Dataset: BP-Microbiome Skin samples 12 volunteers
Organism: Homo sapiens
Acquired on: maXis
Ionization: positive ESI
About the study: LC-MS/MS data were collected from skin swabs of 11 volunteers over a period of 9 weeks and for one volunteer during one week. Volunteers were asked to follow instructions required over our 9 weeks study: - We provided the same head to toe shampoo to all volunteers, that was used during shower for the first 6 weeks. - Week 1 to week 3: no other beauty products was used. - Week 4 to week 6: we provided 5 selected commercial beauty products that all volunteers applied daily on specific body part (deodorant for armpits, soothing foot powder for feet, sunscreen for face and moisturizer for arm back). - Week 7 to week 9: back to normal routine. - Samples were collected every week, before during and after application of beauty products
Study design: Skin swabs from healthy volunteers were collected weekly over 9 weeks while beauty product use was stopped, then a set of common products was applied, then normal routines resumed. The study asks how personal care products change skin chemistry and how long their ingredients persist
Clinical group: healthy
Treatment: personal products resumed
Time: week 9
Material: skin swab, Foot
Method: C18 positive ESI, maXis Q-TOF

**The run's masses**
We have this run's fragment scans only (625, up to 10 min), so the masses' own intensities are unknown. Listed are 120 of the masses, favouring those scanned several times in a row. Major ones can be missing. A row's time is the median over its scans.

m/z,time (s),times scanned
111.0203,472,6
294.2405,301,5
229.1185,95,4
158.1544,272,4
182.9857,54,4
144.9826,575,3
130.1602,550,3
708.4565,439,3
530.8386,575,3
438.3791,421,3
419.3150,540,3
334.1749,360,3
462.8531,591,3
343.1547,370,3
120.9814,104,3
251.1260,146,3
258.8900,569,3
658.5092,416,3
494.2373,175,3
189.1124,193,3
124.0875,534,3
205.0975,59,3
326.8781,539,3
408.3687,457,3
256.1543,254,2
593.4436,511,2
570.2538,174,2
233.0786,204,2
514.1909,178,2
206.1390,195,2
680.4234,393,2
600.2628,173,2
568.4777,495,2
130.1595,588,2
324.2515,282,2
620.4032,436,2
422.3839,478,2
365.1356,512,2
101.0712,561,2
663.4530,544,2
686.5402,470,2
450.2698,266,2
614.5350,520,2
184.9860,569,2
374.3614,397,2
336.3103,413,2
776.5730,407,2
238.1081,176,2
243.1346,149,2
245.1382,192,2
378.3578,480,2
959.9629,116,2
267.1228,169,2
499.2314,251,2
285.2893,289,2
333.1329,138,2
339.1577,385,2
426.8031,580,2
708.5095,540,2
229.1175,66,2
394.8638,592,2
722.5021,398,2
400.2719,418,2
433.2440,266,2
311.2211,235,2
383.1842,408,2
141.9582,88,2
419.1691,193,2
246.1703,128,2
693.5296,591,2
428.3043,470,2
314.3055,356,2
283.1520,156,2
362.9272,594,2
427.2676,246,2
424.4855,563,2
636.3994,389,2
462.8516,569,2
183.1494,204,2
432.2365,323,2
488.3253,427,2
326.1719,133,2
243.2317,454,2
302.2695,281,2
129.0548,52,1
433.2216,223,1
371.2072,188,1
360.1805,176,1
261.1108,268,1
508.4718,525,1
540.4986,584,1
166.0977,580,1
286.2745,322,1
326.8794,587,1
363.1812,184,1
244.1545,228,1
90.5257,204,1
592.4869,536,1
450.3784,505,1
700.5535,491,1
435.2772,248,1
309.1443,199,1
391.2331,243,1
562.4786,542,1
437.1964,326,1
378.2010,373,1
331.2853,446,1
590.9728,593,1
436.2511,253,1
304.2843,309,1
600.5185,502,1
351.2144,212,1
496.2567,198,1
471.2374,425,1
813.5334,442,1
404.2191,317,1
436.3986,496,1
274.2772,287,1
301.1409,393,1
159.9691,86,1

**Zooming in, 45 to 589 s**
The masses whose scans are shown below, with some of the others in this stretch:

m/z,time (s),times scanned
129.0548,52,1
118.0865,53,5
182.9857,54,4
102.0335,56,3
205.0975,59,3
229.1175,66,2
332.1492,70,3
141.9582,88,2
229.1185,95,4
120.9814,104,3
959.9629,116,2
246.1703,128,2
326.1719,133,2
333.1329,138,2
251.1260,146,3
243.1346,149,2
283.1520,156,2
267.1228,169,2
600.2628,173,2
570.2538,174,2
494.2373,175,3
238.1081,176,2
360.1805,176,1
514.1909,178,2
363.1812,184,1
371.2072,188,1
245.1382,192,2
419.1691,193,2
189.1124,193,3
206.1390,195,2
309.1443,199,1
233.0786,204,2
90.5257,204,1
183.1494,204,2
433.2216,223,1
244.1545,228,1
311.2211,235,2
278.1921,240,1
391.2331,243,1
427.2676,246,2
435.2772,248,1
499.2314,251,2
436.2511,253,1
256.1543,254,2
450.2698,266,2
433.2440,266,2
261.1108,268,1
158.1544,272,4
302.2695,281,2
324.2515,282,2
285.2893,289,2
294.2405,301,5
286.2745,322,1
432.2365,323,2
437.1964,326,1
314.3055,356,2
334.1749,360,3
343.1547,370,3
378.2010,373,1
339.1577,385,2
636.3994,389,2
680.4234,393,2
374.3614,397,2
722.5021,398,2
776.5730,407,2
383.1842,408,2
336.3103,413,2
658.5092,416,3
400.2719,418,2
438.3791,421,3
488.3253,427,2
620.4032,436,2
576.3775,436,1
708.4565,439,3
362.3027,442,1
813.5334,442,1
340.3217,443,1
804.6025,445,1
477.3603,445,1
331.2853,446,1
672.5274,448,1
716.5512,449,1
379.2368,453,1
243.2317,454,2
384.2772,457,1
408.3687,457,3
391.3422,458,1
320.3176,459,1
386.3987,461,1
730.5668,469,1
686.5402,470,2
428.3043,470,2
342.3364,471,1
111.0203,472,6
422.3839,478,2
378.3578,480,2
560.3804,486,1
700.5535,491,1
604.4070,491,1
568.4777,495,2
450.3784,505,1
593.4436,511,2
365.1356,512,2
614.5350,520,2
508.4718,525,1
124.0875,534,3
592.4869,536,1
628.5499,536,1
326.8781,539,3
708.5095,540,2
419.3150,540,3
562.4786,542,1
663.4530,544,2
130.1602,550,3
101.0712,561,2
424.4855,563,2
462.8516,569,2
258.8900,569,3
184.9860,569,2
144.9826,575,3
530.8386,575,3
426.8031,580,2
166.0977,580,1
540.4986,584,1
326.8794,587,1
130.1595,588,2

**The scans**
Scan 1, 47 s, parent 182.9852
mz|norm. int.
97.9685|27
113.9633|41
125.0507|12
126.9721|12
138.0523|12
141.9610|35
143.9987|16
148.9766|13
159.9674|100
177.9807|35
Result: Reads as inorganic or metal-containing ion.

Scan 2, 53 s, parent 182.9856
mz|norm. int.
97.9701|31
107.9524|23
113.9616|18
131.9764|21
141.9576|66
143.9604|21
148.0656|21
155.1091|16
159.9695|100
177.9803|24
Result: Reads as inorganic or metal-containing ion.

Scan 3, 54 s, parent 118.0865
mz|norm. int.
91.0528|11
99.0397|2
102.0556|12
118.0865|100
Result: Composition C5H12NO2+; not identified further.

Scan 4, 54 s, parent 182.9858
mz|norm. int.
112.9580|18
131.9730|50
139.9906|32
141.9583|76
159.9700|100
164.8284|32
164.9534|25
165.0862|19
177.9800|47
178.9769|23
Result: Reads as inorganic or metal-containing ion. This scan alone may not settle the call.

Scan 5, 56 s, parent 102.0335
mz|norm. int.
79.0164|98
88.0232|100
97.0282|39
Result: Tentative composition C7H4N+. Possibly formed in the source.

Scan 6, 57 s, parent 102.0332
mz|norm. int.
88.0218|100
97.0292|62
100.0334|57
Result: Tentative composition C7H4N+. Possibly formed in the source. Some main peaks are unassigned, so the spectrum may be mixed.

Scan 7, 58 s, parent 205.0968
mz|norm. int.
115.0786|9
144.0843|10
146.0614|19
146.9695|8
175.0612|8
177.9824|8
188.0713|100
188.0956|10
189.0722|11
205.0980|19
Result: Tentatively Tryptophan, NC(Cc1c[nH]c2ccccc12)C(=O)O (C11H12N2O2, [M+H]+). This scan alone may not settle the call.
Possible structures for C11H12N2O2 [M+H]+ (probability):
Tryptophan, NC(Cc1c[nH]c2ccccc12)C(=O)O 0.60
2-(1H-indol-3-ylmethylamino)acetic acid, O=C(O)CNCc1c[nH]c2ccccc12 0.16
something else 0.24

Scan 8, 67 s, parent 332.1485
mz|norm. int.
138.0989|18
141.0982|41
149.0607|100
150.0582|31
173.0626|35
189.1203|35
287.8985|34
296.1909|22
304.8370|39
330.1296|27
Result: Tentative composition C18H22NO5+. This scan alone may not settle the call. Some main peaks are unassigned, so the spectrum may be mixed.

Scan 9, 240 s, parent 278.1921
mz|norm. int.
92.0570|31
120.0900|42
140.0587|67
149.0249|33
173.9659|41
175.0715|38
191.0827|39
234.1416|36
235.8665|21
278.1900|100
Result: Composition C20H24N+; not identified further. This scan alone may not settle the call. Some main peaks are unassigned, so the spectrum may be mixed.

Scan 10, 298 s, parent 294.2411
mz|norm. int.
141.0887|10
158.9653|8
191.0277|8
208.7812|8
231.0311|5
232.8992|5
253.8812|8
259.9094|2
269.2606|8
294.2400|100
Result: Tentative composition C16H33NNaO2+. Another ion of the same compound would help confirm this.

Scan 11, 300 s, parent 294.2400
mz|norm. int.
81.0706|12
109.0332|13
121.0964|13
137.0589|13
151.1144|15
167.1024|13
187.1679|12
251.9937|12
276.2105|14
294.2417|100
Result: Tentative composition C16H33NNaO2+. Another ion of the same compound would help confirm this.

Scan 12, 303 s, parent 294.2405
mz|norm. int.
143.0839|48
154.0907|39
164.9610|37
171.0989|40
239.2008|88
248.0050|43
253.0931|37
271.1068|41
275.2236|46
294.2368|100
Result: Formula candidates: C18H32NO2+ 0.14.

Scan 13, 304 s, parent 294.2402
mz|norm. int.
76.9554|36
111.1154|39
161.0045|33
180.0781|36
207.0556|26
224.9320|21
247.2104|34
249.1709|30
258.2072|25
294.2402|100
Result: Tentative composition C16H33NNaO2+. Another ion of the same compound would help confirm this. Some main peaks are unassigned, so the spectrum may be mixed.

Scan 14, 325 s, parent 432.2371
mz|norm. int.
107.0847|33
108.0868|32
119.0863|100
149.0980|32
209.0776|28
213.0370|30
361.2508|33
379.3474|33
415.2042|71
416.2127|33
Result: Composition C24H34NO6+; not identified further. This scan alone may not settle the call. Some main peaks are unassigned, so the spectrum may be mixed.

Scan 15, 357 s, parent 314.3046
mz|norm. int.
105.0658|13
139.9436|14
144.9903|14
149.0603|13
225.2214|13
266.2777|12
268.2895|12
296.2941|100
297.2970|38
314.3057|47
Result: Composition C19H40NO2+; not identified further. This scan alone may not settle the call.

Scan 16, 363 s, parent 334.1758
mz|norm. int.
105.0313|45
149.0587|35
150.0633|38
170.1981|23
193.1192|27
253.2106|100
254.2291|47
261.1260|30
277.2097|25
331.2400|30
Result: Tentative composition C17H24N3O4+. This spectrum alone may not be enough to confirm it. Some main peaks are unassigned, so the spectrum may be mixed.

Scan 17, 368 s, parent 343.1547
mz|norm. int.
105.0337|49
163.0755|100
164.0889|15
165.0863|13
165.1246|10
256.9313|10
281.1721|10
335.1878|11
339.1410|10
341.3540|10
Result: Tentatively Di(propylene glycol) dibenzoate, CC(COCC(C)OC(=O)c1ccccc1)OC(=O)c1ccccc1 (C20H22O5, [M+H]+).
Possible structures for C20H22O5 [M+H]+ (probability):
Di(propylene glycol) dibenzoate, CC(COCC(C)OC(=O)c1ccccc1)OC(=O)c1ccccc1 0.65
3-(3-benzoyloxypropoxy)propyl benzoate, O=C(OCCCOCCCOC(=O)c1ccccc1)c1ccccc1 0.04
2-(2-benzoyloxypropoxy)propyl benzoate, CC(COC(=O)c1ccccc1)OCC(C)OC(=O)c1ccccc1 0.03
something else 0.28

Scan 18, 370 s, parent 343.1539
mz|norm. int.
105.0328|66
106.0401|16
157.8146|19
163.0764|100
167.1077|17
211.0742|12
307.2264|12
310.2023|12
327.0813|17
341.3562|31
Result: [M+H]+ of C20H22O5; a weak lead is Di(propylene glycol) dibenzoate, CC(COCC(C)OC(=O)c1ccccc1)OC(=O)c1ccccc1 or something close to it.
Possible structures for C20H22O5 [M+H]+ (probability):
Di(propylene glycol) dibenzoate, CC(COCC(C)OC(=O)c1ccccc1)OC(=O)c1ccccc1 0.43
2-(2-benzoyloxypropoxy)propyl benzoate, CC(COC(=O)c1ccccc1)OCC(C)OC(=O)c1ccccc1 0.16
3-(3-benzoyloxypropoxy)propyl benzoate, O=C(OCCCOCCCOC(=O)c1ccccc1)c1ccccc1 0.08
something else 0.33

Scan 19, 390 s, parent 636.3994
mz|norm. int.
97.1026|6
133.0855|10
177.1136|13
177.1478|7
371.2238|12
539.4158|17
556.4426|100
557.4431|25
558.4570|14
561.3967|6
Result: Tentative composition C28H62NO12S+. This scan alone may not settle the call.

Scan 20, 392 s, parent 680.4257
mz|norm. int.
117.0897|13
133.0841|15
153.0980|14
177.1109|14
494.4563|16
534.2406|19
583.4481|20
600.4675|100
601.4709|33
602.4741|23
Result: Losses from the precursor: SO3 to 600.4675.

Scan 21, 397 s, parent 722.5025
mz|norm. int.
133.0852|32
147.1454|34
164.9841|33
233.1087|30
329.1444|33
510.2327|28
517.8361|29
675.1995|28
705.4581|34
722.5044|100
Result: Tentative composition C37H72NO12+. This scan alone may not settle the call. Some main peaks are unassigned, so the spectrum may be mixed.

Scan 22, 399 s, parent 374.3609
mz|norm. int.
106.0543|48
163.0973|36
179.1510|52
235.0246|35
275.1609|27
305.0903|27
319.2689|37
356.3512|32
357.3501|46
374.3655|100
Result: Tentative composition C22H48NO3+. This scan alone may not settle the call. Some main peaks are unassigned, so the spectrum may be mixed.

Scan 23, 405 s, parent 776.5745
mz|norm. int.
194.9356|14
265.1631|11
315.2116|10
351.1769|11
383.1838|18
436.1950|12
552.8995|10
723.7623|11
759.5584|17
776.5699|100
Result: Tentative composition C38H82NO14+. This scan alone may not settle the call.

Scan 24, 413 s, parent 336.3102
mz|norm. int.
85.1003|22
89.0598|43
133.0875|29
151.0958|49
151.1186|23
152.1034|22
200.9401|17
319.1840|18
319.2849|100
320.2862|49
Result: Tentative composition C18H42NO4+. This scan alone may not settle the call.

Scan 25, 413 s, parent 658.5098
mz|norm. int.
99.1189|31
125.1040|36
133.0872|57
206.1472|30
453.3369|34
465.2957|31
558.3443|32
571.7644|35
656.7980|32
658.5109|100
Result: Tentative composition C33H72NO11+. Some main peaks are unassigned, so the spectrum may be mixed.

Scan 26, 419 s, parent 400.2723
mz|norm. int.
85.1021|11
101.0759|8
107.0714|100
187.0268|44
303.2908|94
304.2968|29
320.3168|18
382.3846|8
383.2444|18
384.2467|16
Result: Likely formula C18H38O6S ([M+NH4]+, ion C18H42NO6S+). Class: Organic sulfuric acids and derivatives. This scan alone may not settle the call.
Possible structures for C18H38O6S [M+NH4]+ (probability):
2-(2-tetradecoxyethoxy)ethyl hydrogen sulfate, CCCCCCCCCCCCCCOCCOCCOS(=O)(=O)O 0.37
something else 0.63

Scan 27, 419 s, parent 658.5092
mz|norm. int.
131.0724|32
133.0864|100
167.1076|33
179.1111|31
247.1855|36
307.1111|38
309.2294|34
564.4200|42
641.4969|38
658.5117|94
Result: Tentative composition C33H72NO11+. This scan alone may not settle the call.

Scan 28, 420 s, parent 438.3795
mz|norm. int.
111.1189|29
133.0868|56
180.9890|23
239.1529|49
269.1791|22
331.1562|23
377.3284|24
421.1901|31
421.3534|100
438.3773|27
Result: Composition C23H52NO6+; not identified further. This scan alone may not settle the call. Some main peaks are unassigned, so the spectrum may be mixed.

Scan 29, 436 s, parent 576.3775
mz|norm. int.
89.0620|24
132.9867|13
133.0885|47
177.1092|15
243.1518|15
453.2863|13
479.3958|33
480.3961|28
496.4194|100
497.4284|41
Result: Losses from the precursor: SO3 to 496.4194.

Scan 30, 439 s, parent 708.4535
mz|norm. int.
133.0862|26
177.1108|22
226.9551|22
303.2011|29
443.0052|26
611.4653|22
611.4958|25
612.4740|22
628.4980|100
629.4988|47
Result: Losses from the precursor: SO3 to 628.4980.

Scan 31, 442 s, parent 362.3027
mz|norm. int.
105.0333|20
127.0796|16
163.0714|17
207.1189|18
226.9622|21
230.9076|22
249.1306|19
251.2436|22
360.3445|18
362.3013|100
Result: Tentative composition C21H41NNaO2+. Another ion of the same compound would help confirm this.

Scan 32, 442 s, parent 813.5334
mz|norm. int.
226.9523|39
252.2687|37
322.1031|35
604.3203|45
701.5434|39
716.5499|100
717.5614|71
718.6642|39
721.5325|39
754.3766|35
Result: Not annotated.

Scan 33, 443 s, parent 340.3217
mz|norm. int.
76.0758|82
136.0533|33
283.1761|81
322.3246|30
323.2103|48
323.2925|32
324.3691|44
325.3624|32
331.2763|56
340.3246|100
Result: Losses from the precursor: NH3 to 323.2925. By mass alone: 76.0758 C3H10NO+.

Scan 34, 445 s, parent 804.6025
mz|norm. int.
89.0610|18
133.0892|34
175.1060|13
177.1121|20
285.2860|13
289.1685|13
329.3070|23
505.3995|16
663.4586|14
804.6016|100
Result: By mass alone: 89.0610 C4H9O2+. Commonly read as 89.0610 (polyethylene glycol unit), though other structures fit.

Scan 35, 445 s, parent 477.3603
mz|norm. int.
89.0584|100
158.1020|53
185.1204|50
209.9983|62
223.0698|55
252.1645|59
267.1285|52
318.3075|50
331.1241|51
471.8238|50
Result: Tentative composition C29H49O5+. This scan alone may not settle the call. Some main peaks are unassigned, so the spectrum may be mixed.

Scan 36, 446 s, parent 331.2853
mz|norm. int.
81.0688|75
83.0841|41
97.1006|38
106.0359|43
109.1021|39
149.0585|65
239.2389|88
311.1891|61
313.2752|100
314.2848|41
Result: Tentative composition C19H39O4+.

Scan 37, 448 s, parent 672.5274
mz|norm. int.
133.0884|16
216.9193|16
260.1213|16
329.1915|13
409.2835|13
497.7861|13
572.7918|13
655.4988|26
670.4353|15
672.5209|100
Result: Tentative composition C34H74NO11+. This scan alone may not settle the call.

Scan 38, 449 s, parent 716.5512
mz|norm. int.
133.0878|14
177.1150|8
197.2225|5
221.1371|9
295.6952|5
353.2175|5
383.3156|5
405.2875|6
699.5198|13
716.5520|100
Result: Tentative composition C36H78NO12+.

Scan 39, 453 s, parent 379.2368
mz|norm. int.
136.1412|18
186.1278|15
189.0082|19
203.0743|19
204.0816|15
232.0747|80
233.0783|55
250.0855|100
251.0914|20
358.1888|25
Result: Likely Octocrylene, CCCCC(CC)COC(=O)C(C#N)=C(c1ccccc1)c1ccccc1 or a close isomer (C24H27NO2, [M+NH4]+). Some main peaks are unassigned, so the spectrum may be mixed.

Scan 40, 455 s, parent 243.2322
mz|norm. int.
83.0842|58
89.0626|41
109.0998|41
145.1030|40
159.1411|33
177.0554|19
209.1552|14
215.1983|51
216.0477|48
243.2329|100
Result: Tentative composition C15H31O2+.

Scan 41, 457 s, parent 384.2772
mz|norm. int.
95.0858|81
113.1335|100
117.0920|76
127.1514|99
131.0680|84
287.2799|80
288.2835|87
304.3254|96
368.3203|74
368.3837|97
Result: By mass alone: 117.0920 C6H13O2+, 113.1335 C8H17+, 95.0858 C7H11+.

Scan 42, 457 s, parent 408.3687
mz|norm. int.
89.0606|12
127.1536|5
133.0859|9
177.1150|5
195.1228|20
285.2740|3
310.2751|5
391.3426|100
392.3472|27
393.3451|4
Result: [M+NH4]+ of C22H46O5; a weak lead is 2-[2-[2-(2-tetradecoxyethoxy)ethoxy]ethoxy]ethanol, CCCCCCCCCCCCCCOCCOCCOCCOCCO or something close to it. Class: Organooxygen compounds.

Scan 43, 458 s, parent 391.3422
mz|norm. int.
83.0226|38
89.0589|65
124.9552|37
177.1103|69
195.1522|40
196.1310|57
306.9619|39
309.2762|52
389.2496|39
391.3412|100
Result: Appears at about the same time as scan 42, and the two masses fit one molecule, C22H46O5, as [M+NH4]+ there and [M+H]+ here. The ion is then C22H47O5+.

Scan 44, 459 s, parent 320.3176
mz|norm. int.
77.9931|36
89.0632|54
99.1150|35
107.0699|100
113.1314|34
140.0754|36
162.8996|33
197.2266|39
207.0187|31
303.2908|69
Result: Composition C18H42NO3+; not identified further. This scan alone may not settle the call. Some main peaks are unassigned, so the spectrum may be mixed.

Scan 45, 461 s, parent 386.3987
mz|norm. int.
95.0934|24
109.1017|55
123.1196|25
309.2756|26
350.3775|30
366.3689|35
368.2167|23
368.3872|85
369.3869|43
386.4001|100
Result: Tentative composition C24H52NO2+. Some main peaks are unassigned, so the spectrum may be mixed.

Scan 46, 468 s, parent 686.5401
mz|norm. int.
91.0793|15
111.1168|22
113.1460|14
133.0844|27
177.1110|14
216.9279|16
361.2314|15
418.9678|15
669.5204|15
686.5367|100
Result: Tentative composition C35H76NO11+. This scan alone may not settle the call.

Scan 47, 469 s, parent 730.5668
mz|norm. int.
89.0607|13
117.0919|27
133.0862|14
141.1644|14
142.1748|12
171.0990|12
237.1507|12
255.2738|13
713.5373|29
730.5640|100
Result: Tentative composition C37H80NO12+.

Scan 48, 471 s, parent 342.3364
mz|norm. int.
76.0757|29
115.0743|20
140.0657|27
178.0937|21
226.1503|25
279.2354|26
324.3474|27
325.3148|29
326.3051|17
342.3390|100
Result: By mass alone: 76.0757 C3H10NO+.

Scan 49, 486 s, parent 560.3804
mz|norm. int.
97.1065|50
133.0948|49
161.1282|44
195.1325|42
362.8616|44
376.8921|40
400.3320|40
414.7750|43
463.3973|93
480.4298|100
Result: Unassigned.

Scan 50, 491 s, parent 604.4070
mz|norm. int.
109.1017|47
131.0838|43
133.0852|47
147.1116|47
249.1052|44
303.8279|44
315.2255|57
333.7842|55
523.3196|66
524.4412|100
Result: Losses from the precursor: HPO3 to 524.4412. By mass alone: 147.1116 C6H15N2O2+, 109.1017 C8H13+.

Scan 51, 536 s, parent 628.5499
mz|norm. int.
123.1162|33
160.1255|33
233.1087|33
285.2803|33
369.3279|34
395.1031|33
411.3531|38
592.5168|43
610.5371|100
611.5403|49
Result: Tentative composition C37H74NO6+. Some main peaks are unassigned, so the spectrum may be mixed.

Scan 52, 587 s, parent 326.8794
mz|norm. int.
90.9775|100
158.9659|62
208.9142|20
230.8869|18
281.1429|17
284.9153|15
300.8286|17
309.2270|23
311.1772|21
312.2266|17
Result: Reads as inorganic or metal-containing ion. This scan alone may not settle the call.

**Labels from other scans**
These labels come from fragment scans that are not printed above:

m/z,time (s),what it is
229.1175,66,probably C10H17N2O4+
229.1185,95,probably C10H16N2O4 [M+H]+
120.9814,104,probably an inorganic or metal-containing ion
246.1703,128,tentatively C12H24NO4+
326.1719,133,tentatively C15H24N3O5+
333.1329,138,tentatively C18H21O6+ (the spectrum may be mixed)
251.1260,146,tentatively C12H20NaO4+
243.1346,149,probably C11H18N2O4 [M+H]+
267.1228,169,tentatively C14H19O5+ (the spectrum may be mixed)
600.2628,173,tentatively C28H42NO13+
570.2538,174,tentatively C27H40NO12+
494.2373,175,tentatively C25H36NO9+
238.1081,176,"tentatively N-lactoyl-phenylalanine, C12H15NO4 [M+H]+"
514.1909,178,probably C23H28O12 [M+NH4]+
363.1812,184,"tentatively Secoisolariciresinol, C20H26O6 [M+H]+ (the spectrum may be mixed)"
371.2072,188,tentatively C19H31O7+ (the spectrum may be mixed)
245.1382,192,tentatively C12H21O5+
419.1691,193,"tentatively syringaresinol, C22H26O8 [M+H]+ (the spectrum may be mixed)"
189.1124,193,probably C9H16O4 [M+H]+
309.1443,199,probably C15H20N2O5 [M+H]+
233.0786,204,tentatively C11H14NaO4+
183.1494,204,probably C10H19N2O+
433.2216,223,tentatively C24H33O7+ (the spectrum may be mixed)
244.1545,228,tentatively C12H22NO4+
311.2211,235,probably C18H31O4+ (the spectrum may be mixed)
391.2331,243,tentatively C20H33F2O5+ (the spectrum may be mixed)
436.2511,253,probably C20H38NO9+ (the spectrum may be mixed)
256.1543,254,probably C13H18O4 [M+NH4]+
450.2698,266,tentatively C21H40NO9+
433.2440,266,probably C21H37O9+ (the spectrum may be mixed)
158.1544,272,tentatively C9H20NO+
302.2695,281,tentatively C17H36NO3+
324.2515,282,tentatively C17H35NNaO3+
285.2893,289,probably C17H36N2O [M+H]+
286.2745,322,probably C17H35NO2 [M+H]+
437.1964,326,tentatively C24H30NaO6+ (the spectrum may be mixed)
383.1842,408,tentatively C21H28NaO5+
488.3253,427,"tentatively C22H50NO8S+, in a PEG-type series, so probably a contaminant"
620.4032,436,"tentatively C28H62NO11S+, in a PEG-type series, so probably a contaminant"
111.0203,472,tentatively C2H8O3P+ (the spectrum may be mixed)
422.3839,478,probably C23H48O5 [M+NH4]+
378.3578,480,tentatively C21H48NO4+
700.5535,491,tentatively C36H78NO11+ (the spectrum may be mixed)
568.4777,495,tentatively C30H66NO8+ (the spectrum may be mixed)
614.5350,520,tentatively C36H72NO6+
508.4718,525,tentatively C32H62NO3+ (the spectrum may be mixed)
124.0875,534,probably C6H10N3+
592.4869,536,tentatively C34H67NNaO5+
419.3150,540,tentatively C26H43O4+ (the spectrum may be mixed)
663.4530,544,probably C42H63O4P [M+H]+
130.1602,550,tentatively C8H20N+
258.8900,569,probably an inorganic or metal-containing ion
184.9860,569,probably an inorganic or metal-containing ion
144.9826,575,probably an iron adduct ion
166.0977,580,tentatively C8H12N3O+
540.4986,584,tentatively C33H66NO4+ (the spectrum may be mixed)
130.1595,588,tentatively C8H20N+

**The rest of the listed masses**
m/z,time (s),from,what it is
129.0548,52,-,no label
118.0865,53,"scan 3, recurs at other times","probably C5H12NO2+ (perhaps background, or a peak's tail)"
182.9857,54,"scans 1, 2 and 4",probably an inorganic or metal-containing ion
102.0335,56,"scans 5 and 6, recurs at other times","tentatively C7H4N+ (perhaps background, or a peak's tail)"
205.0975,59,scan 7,"tentatively Tryptophan, C11H12N2O2 [M+H]+"
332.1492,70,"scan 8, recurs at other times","tentatively C18H22NO5+ (the spectrum may be mixed) (perhaps background, or a peak's tail)"
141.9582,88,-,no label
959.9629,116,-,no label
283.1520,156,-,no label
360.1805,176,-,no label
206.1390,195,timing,probably [M+NH4]+ of the molecule that gives 189.1124 (C9H16O4)
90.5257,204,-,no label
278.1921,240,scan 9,probably C20H24N+ (the spectrum may be mixed)
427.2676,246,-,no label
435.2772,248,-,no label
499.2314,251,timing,probably [2M+Na]+ of the molecule that gives 256.1543 (C13H18O4)
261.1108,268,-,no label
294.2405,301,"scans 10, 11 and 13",tentatively C16H33NNaO2+
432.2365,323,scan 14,probably C24H34NO6+ (the spectrum may be mixed)
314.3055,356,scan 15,probably C19H40NO2+
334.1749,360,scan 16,tentatively C17H24N3O4+ (the spectrum may be mixed)
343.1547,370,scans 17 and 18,"tentatively Di(propylene glycol) dibenzoate, C20H22O5 [M+H]+, usually a lab contaminant"
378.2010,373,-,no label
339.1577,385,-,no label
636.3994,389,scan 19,"tentatively C28H62NO12S+, in a PEG-type series, so probably a contaminant"
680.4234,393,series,"likely a PEG-type polymer or detergent, in a series with steps of C2H4O"
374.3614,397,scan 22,tentatively C22H48NO3+ (the spectrum may be mixed)
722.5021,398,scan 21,tentatively C37H72NO12+ (the spectrum may be mixed)
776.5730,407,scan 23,tentatively C38H82NO14+
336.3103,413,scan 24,tentatively C18H42NO4+
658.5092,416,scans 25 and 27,tentatively C33H72NO11+ (the spectrum may be mixed)
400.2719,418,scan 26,"probably C18H38O6S [M+NH4]+, in a PEG-type series, so probably a contaminant"
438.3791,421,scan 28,probably C23H52NO6+ (the spectrum may be mixed)
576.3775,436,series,"likely a PEG-type polymer or detergent, in a series with steps of C2H4O"
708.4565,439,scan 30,no label
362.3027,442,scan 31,tentatively C21H41NNaO2+
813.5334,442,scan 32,no label
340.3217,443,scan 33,no label
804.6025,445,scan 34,no label
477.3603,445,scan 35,tentatively C29H49O5+ (the spectrum may be mixed)
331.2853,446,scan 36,tentatively C19H39O4+
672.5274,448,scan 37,tentatively C34H74NO11+
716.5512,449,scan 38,tentatively C36H78NO12+
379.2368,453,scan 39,"likely Octocrylene or an isomer, C24H27NO2 [M+NH4]+ (the spectrum may be mixed), usually a lab contaminant"
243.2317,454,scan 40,tentatively C15H31O2+
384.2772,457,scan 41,no label
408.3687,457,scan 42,"tentatively 2-[2-[2-(2-tetradecoxyethoxy)ethoxy]ethoxy]ethanol or an isomer, C22H46O5 [M+NH4]+, usually a lab contaminant"
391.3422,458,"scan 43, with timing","probably [M+H]+ of the molecule that gives 408.3687 (C22H46O5), usually a lab contaminant"
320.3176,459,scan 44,probably C18H42NO3+ (the spectrum may be mixed)
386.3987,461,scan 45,tentatively C24H52NO2+ (the spectrum may be mixed)
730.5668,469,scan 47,tentatively C37H80NO12+
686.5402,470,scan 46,tentatively C35H76NO11+
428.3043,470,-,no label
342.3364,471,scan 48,no label
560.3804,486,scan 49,no label
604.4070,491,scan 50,no label
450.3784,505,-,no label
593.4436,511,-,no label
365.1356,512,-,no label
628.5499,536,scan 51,tentatively C37H74NO6+ (the spectrum may be mixed)
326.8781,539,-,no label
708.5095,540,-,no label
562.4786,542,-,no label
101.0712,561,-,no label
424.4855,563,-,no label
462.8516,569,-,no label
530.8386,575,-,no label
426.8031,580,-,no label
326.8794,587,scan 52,probably an inorganic or metal-containing ion

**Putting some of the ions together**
- At 193 s, 2 masses probably come from one molecule, C9H16O4: 189.1124 [M+H]+ and 206.1390 [M+NH4]+.
- At 254 s, 2 masses probably come from one molecule, C13H18O4: 256.1543 [M+NH4]+ and 499.2314 [2M+Na]+.
- At 457 s, 2 masses probably come from one molecule, tentatively 2-[2-[2-(2-tetradecoxyethoxy)ethoxy]ethoxy]ethanol or an isomer (C22H46O5), usually a lab contaminant: 408.3687 [M+NH4]+ and 391.3422 [M+H]+.